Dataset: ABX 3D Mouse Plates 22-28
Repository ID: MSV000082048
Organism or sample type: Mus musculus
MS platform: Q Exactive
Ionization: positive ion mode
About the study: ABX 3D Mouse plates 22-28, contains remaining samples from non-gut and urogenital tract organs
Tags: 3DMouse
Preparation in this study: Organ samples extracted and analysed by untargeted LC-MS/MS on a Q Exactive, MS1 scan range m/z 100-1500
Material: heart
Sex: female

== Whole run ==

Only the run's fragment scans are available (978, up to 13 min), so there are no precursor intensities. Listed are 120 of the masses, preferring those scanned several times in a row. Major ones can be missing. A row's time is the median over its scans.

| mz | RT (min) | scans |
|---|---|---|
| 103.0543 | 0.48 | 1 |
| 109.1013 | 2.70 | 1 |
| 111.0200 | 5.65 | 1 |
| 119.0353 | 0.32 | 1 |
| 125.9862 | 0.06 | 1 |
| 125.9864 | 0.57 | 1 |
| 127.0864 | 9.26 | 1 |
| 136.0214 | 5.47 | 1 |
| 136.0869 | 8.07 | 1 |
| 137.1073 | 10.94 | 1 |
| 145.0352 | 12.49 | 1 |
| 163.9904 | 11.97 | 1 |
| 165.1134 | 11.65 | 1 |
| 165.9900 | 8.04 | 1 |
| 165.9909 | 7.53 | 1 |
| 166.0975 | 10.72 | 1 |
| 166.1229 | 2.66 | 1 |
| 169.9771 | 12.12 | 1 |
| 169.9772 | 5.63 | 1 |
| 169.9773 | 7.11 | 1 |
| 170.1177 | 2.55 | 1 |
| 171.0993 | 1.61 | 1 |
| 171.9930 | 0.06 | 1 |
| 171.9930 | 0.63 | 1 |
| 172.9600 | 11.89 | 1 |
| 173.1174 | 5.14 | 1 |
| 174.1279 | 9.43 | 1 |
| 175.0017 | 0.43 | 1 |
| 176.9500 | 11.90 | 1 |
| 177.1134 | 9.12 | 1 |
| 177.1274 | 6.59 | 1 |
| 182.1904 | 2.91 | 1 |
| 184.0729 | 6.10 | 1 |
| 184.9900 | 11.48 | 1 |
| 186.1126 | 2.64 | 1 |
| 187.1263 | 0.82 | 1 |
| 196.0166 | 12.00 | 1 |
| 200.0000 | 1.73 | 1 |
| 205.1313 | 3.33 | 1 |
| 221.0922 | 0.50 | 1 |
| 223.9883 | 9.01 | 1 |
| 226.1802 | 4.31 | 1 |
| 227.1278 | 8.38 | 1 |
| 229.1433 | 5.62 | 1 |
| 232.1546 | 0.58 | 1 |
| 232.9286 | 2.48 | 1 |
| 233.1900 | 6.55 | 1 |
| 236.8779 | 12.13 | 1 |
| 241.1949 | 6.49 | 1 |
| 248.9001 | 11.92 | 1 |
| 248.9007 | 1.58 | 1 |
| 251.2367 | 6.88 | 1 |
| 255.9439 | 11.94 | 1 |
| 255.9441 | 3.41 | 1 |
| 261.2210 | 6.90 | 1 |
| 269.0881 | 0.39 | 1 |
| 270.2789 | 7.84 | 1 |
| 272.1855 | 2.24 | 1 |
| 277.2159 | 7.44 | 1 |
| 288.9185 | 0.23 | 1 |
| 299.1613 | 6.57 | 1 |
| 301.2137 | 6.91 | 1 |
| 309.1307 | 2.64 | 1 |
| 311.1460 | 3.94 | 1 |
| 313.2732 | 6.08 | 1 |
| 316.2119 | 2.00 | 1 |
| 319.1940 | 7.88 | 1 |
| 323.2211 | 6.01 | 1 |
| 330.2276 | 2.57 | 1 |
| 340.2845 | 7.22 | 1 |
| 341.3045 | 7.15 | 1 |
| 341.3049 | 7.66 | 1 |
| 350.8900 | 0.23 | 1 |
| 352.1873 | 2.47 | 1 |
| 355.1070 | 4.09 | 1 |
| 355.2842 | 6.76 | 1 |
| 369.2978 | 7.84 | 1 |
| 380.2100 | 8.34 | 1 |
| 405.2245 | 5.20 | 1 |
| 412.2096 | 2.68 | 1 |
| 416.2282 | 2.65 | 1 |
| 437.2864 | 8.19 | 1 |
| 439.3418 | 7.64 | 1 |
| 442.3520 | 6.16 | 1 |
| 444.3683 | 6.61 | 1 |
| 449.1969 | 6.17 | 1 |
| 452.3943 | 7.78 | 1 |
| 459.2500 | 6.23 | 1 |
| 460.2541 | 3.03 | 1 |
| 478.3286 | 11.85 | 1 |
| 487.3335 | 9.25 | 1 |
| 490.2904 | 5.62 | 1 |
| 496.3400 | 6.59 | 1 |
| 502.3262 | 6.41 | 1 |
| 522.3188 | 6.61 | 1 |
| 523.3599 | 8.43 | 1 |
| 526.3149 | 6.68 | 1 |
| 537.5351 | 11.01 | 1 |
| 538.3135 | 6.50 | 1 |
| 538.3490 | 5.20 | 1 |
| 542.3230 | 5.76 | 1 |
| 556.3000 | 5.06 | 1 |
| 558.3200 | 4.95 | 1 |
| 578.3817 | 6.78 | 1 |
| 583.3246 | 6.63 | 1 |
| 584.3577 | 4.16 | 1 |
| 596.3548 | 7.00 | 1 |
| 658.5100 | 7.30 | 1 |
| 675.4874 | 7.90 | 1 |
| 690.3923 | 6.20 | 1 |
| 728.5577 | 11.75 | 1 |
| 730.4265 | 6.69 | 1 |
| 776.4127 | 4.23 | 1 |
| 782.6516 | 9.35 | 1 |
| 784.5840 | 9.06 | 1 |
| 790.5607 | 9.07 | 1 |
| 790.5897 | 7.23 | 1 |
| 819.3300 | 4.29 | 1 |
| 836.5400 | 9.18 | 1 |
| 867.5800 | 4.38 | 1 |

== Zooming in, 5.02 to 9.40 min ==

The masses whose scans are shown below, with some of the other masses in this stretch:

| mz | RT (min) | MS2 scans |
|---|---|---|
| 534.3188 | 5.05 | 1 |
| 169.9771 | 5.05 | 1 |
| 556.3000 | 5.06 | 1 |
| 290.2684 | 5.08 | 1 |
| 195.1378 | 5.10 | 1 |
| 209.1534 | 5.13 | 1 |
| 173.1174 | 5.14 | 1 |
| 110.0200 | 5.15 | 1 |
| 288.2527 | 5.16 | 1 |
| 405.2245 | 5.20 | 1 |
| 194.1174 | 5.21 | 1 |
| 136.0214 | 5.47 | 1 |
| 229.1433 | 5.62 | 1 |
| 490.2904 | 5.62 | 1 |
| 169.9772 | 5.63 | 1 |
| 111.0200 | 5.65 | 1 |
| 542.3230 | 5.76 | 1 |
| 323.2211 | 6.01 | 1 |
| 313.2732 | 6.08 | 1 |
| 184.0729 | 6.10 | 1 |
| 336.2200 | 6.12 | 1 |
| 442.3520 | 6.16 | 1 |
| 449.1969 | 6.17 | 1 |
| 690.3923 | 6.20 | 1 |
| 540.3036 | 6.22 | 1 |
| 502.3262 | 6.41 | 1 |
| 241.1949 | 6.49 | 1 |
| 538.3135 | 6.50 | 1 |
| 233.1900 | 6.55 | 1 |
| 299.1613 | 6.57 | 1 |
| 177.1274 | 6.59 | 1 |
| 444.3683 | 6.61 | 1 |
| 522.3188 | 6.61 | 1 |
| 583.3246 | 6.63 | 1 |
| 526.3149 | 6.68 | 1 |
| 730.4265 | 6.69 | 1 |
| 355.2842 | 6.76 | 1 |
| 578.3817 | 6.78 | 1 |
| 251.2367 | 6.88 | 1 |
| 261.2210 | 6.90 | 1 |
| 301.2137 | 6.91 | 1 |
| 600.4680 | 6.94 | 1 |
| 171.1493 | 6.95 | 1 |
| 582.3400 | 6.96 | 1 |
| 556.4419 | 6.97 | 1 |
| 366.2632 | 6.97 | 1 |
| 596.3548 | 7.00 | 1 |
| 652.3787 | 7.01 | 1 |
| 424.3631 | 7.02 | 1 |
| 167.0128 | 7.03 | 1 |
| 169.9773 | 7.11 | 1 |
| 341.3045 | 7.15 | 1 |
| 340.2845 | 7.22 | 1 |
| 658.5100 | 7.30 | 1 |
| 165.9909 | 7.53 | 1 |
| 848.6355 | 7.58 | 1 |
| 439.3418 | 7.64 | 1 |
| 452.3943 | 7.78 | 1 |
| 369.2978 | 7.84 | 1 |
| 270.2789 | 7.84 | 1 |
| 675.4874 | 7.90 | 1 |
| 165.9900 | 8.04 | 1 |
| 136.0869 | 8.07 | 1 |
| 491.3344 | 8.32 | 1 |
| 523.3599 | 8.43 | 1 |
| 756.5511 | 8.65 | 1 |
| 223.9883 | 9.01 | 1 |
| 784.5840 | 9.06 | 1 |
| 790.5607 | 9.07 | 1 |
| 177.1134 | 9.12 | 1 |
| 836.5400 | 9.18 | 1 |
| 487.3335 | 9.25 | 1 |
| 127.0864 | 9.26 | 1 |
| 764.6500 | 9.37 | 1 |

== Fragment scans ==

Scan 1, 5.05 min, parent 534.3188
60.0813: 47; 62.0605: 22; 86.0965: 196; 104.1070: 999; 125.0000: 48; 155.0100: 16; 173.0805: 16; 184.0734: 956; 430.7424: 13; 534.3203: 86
Likely the lipid PC 18:2 (C26H48NO8P, [M+H]+).
Assigned peaks: 534.3203 C26H49NO8P+ precursor | 184.0734 C5H15NO4P+ | 125.0000 C2H6O4P+ | 104.1070 C5H14NO+ | 86.0965 C5H12N+ | 60.0813 C3H10N+

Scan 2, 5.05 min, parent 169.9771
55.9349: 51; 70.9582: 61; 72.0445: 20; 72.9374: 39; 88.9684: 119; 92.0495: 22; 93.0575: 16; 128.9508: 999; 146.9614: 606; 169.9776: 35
Likely inorganic or metal-containing ion.

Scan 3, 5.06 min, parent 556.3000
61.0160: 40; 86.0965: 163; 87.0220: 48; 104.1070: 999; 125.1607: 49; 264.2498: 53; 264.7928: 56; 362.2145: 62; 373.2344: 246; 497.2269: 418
Comes out with scan 1, and the two masses fit one molecule, C26H48NO8P, as [M+H]+ there and [M+Na]+ here. So this ion is probably C26H48NNaO8P+.
Candidates for C26H48NO8P [M+Na]+, with the chance of each: 12% CCCCCc1oc(CCCCCCC(=O)OCC(O)COP(=O)([O-])OCC[N+](C)(C)C)c(C)c1C (in silico) | 5% CCCCCc1oc(CCCCCCC(=O)OC(CO)COP(=O)([O-])OCC[N+](C)(C)C)c(C)c1C (in silico) | 83% none of these
Assigned peaks: 497.2269 C23H39NaO8P+ (C3H9N lost) | 104.1070 C5H14NO+ | 86.0965 C5H12N+

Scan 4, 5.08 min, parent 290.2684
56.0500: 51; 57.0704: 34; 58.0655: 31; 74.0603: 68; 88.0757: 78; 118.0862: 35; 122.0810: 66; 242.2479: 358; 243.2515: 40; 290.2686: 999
Ion C16H36NO3+, likely [M+H]+ of C16H35NO3; structure open.
Candidates for C16H35NO3 [M+H]+, with the chance of each: 49% N,N-bis(2-hydroxyethyl)dodecan-1-amine oxide, CCCCCCCCCCCC[N+]([O-])(CCO)CCO | 51% none of these
Assigned peaks: 290.2686 C16H36NO3+ precursor | 242.2479 C15H32NO+ (CH4O2 lost) | 122.0810 C4H12NO3+ | 118.0862 C5H12NO2+ | 88.0757 C4H10NO+ | 74.0603 C3H8NO+ | 58.0655 C3H8N+ | 57.0704 C4H9+ | 56.0500 C3H6N+

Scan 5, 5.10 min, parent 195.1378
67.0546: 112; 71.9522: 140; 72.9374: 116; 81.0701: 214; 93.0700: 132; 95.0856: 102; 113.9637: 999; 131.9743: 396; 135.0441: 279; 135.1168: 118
Ion formula C12H19O2+; adduct and structure open. Much of the strong signal is not assigned to this ion.

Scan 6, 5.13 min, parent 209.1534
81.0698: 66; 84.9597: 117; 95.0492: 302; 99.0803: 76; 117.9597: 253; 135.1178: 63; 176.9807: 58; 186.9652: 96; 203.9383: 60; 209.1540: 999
Ion formula C13H21O2+; adduct and structure open. This scan alone may not settle the call.

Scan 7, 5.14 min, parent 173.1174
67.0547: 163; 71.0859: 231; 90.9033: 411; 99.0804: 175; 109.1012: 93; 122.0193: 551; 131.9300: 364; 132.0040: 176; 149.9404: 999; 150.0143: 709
Ion C9H17O3+, likely [M+H]+ of C9H16O3; structure open. Much of the strong signal is not assigned to this ion.

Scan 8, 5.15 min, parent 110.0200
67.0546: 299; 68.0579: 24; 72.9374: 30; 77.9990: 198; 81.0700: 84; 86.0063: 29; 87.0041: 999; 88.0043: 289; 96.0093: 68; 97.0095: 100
Likely inorganic or metal-containing ion. This scan alone may not settle the call.

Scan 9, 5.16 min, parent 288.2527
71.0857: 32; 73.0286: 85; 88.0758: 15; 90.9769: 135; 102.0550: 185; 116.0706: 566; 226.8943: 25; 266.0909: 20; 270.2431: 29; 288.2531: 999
Likely 2-(dodecylamino)-3-hydroxybutanoic acid, CCCCCCCCCCCCNC(C(=O)O)C(C)O or a close isomer (C16H33NO3, [M+H]+). Class: Carboxylic acids and derivatives.
Candidates for C16H33NO3 [M+H]+, with the chance of each: 35% 2-(dodecylamino)-3-hydroxybutanoic acid, CCCCCCCCCCCCNC(C(=O)O)C(C)O | 6% 3-[2-hydroxydodecyl(methyl)amino]propanoic acid, CCCCCCCCCCC(O)CN(C)CCC(=O)O | 59% none of these
Assigned peaks: 288.2531 C16H34NO3+ precursor | 270.2431 C16H32NO2+ (H2O lost) | 116.0706 C5H10NO2+ | 102.0550 C4H8NO2+ | 73.0286 C3H5O2+ | 71.0857 C5H11+

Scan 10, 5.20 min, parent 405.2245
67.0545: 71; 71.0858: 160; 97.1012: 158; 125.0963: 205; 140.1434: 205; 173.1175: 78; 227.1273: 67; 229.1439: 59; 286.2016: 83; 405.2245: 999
Tentative composition C21H34NaO6+. This scan alone may not settle the call.
Assigned peaks: 405.2245 C21H34NaO6+ precursor | 229.1439 C12H21O4+ | 227.1273 C12H19O4+ | 173.1175 C9H17O3+ | 125.0963 C8H13O+ | 97.1012 C7H13+ | 71.0858 C5H11+ | 67.0545 C5H7+

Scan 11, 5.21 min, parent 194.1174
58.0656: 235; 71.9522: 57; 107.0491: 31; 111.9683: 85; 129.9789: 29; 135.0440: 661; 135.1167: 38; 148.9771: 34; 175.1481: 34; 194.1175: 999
[M]+ of C11H16NO2; best candidate, uncertain: (4-carboxyphenyl)methyl-trimethylazanium, C[N+](C)(C)Cc1ccc(C(=O)O)cc1.
Candidates for C11H16NO2 [M]+, with the chance of each: 56% (4-carboxyphenyl)methyl-trimethylazanium, C[N+](C)(C)Cc1ccc(C(=O)O)cc1 | 6% (3-carboxyphenyl)methyl-trimethylazanium, C[N+](C)(C)Cc1cccc(C(=O)O)c1 | 38% none of these
Assigned peaks: 194.1175 C11H16NO2+ precursor | 135.1167 C10H15+ (CHNO2 lost) | 135.0440 C8H7O2+ (C3H9N lost) | 107.0491 C7H7O+ (C4H9NO lost) | 58.0656 C3H8N+

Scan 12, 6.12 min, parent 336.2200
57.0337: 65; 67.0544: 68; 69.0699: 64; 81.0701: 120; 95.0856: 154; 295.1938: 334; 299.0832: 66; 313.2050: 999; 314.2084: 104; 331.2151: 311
Low-mass fragments fit 95.0856 C7H11+, 81.0701 C6H9+, 69.0699 C5H9+, 67.0544 C5H7+, 57.0337 C3H5O+. Formula: undetermined. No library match.

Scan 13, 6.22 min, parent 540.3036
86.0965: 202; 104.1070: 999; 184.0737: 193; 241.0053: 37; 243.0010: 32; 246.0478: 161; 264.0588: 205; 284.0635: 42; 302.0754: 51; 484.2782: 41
Low-mass fragments fit 104.1070 C5H14NO+, 86.0965 C5H12N+. Formula: undetermined. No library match.

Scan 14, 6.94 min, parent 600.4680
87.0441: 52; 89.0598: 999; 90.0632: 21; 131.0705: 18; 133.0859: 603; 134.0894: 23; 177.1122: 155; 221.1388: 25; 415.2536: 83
Likely Polidocanol, CCCCCCCCCCCCOCCOCCOCCOCCOCCOCCOCCOCCOCCO or a close isomer (C30H62O10, [M+NH4]+). Class: Organooxygen compounds.
Assigned peaks: 415.2536 C18H39O10+ | 177.1122 C8H17O4+ | 133.0859 C6H13O3+ | 89.0598 C4H9O2+ | 87.0441 C4H7O2+

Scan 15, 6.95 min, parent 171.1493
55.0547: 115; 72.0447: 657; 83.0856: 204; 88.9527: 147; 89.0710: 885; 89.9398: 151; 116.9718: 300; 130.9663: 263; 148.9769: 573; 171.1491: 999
[M+H]+ of C9H18N2O; a weak lead is 3-Cyclohexyl-1,1-dimethylurea, CN(C)C(=O)NC1CCCCC1 or something close to it.
Candidates for C9H18N2O [M+H]+, with the chance of each: 47% 3-Cyclohexyl-1,1-dimethylurea, CN(C)C(=O)NC1CCCCC1 | 53% none of these
Assigned peaks: 171.1491 C9H19N2O+ precursor | 89.0710 C3H9N2O+ (C6H10 lost) | 83.0856 C6H11+ (C3H8N2O lost) | 72.0447 C3H6NO+ (C6H13N lost) | 55.0547 C4H7+

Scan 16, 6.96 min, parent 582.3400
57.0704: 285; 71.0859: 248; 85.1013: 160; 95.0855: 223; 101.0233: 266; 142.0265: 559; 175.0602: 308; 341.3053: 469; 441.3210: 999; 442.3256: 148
A weak lead: PE 22:1;O2, C27H52NO10P, [M+H]+.
Assigned peaks: 441.3210 C25H45O6+ | 341.3053 C21H41O3+ | 175.0602 C7H11O5+ | 142.0265 C2H9NO4P+ | 101.0233 C4H5O3+ | 95.0855 C7H11+ | 85.1013 C6H13+ | 71.0859 C5H11+ | 57.0704 C4H9+

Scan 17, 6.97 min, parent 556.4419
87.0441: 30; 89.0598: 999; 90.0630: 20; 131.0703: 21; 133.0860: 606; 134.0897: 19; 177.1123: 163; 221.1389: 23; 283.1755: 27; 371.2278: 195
Likely Octaethylene glycol monododecyl ether, CCCCCCCCCCCCOCCOCCOCCOCCOCCOCCOCCOCCO or a close isomer (C28H58O9, [M+NH4]+). Class: Organooxygen compounds.
Assigned peaks: 371.2278 C16H35O9+ | 177.1123 C8H17O4+ | 133.0860 C6H13O3+ | 89.0598 C4H9O2+

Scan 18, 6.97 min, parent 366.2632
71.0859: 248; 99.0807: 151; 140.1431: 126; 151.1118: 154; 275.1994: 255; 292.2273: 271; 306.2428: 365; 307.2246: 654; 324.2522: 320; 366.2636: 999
Ion formula C21H36NO4+; adduct and structure open.
Assigned peaks: 366.2636 C21H36NO4+ precursor | 324.2522 C19H34NO3+ (C2H2O lost) | 306.2428 C19H32NO2+ (C2H4O2 lost) | 292.2273 C18H30NO2+ (C3H6O2 lost) | 151.1118 C10H15O+ | 140.1431 C9H18N+ | 99.0807 C6H11O+ | 71.0859 C5H11+

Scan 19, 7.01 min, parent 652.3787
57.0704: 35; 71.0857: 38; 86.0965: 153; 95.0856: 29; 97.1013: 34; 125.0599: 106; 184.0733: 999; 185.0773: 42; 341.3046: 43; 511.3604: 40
A weak lead: PE 26:2;O3, C31H58NO11P, [M+H]+.
Assigned peaks: 341.3046 C21H41O3+ | 184.0733 C5H15NO4P+ | 125.0599 C7H9O2+ | 86.0965 C5H12N+

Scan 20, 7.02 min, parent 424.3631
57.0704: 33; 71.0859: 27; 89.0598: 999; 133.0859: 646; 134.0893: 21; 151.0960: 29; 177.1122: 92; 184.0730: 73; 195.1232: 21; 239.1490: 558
Likely Laureth-5, CCCCCCCCCCCCOCCOCCOCCOCCOCCO or a close isomer (C22H46O6, [M+NH4]+). Class: Organooxygen compounds.
Candidates for C22H46O6 [M+NH4]+, with the chance of each: 49% Laureth-5, CCCCCCCCCCCCOCCOCCOCCOCCOCCO | 17% CCCCCCCCCCC(C)OCCOCCOCCOCCOCCO | 9% CCCCCCCCCC(CC)OCCOCCOCCOCCOCCO | 4% CCCCCCCC(CCCC)OCCOCCOCCOCCOCCO | 21% none of these
Assigned peaks: 239.1490 C10H23O6+

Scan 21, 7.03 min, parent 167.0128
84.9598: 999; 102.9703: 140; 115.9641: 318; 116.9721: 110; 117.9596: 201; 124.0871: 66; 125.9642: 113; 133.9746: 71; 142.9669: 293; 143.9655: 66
Likely inorganic or metal-containing ion.

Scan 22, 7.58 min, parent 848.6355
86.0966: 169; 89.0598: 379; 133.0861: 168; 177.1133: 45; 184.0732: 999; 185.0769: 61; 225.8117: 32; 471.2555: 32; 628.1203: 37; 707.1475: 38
Low-mass fragments fit 133.0861 C6H13O3+, 89.0598 C4H9O2+, 86.0966 C5H12N+. Formula: undetermined. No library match.

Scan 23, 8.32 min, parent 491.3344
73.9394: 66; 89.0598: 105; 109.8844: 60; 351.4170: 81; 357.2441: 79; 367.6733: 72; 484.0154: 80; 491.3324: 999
Tentative composition C27H48NaO6+. This ion alone may not settle the call.

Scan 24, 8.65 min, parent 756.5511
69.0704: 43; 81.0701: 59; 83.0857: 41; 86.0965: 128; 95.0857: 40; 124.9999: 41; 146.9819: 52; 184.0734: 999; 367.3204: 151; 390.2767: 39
Ion C42H79NO8P+, likely [M+H]+ of C42H78NO8P; structure open. Class: Glycerophospholipids.
Assigned peaks: 367.3204 C23H43O3+ | 184.0734 C5H15NO4P+ | 124.9999 C2H6O4P+ | 95.0857 C7H11+ | 86.0965 C5H12N+ | 83.0857 C6H11+ | 81.0701 C6H9+ | 69.0704 C5H9+

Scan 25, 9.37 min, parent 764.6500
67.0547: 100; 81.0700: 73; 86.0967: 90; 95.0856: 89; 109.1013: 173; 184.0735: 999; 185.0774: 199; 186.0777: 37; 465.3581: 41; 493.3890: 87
Low-mass fragments fit 109.1013 C8H13+, 95.0856 C7H11+, 86.0967 C5H12N+, 81.0700 C6H9+, 67.0547 C5H7+. Formula: undetermined. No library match.

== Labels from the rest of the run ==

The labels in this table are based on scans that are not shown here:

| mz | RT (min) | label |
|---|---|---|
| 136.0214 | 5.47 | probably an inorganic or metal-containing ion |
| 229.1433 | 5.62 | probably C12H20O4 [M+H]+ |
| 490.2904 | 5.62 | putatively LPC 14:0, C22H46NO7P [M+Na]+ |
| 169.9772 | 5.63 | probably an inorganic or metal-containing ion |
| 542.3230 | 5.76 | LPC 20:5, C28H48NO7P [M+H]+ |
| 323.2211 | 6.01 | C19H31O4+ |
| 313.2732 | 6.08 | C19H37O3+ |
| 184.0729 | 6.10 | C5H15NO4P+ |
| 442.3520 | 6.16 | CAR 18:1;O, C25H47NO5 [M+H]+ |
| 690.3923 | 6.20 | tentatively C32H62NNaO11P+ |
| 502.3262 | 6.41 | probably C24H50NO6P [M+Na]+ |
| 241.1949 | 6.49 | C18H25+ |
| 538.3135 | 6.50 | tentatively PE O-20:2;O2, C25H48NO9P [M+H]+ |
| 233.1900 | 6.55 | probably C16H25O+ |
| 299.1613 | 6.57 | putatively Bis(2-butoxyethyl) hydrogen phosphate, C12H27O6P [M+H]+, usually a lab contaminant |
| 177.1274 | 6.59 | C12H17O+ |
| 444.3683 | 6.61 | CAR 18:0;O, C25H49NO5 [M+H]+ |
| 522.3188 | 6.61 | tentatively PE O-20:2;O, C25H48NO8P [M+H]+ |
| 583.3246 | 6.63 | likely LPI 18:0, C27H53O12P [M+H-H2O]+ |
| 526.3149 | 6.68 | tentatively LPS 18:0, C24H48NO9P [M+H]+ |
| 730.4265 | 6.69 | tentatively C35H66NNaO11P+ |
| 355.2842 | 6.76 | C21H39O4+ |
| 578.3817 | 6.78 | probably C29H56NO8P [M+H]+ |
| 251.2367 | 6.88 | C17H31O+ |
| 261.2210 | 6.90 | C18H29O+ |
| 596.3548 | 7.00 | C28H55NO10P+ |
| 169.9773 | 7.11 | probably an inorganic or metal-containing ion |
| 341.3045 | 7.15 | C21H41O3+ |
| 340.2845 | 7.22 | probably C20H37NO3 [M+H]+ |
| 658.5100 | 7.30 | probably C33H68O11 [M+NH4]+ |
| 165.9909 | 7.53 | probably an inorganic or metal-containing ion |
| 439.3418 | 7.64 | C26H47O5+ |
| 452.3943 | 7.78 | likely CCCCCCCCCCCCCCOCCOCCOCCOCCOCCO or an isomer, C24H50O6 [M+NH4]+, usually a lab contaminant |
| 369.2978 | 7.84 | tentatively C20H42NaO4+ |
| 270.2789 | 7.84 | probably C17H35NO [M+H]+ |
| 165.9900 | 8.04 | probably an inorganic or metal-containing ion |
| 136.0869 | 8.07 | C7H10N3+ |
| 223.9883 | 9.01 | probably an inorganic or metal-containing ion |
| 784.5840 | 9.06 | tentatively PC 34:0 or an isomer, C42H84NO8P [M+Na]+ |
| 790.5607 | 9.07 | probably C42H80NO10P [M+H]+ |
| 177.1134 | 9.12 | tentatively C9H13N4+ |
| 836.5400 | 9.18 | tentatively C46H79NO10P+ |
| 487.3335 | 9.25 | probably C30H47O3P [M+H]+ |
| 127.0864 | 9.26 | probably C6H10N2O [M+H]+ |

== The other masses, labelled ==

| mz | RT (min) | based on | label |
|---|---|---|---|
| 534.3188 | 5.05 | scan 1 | likely PC 18:2, C26H48NO8P [M+H]+ |
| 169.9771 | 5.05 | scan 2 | probably an inorganic or metal-containing ion |
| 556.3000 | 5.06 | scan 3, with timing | probably [M+Na]+ of the molecule that gives 534.3188 (likely PC 18:2) |
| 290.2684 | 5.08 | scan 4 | probably C16H35NO3 [M+H]+ |
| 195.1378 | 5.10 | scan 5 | probably C12H19O2+ (the spectrum may be mixed) |
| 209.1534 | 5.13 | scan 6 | probably C13H21O2+ |
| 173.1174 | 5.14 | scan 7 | probably C9H16O3 [M+H]+ (the spectrum may be mixed) |
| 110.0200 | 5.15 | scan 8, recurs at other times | probably an inorganic or metal-containing ion (perhaps background, or a peak's tail) |
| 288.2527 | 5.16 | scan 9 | likely 2-(dodecylamino)-3-hydroxybutanoic acid or an isomer, C16H33NO3 [M+H]+ |
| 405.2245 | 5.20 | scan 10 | tentatively C21H34NaO6+ |
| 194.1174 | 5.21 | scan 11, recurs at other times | tentatively (4-carboxyphenyl)methyl-trimethylazanium, C11H16NO2 [M]+, usually a lab contaminant (perhaps background, or a peak's tail) |
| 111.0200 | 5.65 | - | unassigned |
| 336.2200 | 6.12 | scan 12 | unassigned |
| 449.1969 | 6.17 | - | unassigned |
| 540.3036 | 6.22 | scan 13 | unassigned |
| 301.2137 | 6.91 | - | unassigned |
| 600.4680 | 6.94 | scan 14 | likely Polidocanol or an isomer, C30H62O10 [M+NH4]+, usually a lab contaminant |
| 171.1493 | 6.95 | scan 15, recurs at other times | tentatively 3-Cyclohexyl-1,1-dimethylurea or an isomer, C9H18N2O [M+H]+ (perhaps background, or a peak's tail) |
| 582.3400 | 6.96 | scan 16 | tentatively PE 22:1;O2, C27H52NO10P [M+H]+ |
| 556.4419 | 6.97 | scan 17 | likely Octaethylene glycol monododecyl ether or an isomer, C28H58O9 [M+NH4]+, usually a lab contaminant |
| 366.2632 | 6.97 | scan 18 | C21H36NO4+ |
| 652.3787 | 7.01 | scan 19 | tentatively PE 26:2;O3, C31H58NO11P [M+H]+ |
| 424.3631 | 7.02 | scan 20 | likely Laureth-5 or an isomer, C22H46O6 [M+NH4]+, usually a lab contaminant |
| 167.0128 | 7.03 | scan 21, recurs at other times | probably an inorganic or metal-containing ion (perhaps background, or a peak's tail) |
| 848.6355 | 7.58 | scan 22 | unassigned |
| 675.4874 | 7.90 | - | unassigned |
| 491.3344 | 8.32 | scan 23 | tentatively C27H48NaO6+ |
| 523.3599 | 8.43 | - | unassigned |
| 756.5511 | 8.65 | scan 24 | probably C42H78NO8P [M+H]+ |
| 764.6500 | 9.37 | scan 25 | unassigned |

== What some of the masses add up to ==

- At 5.05 min, 2 masses probably come from one molecule, likely PC 18:2 (C26H48NO8P): 534.3188 [M+H]+ and 556.3000 [M+Na]+.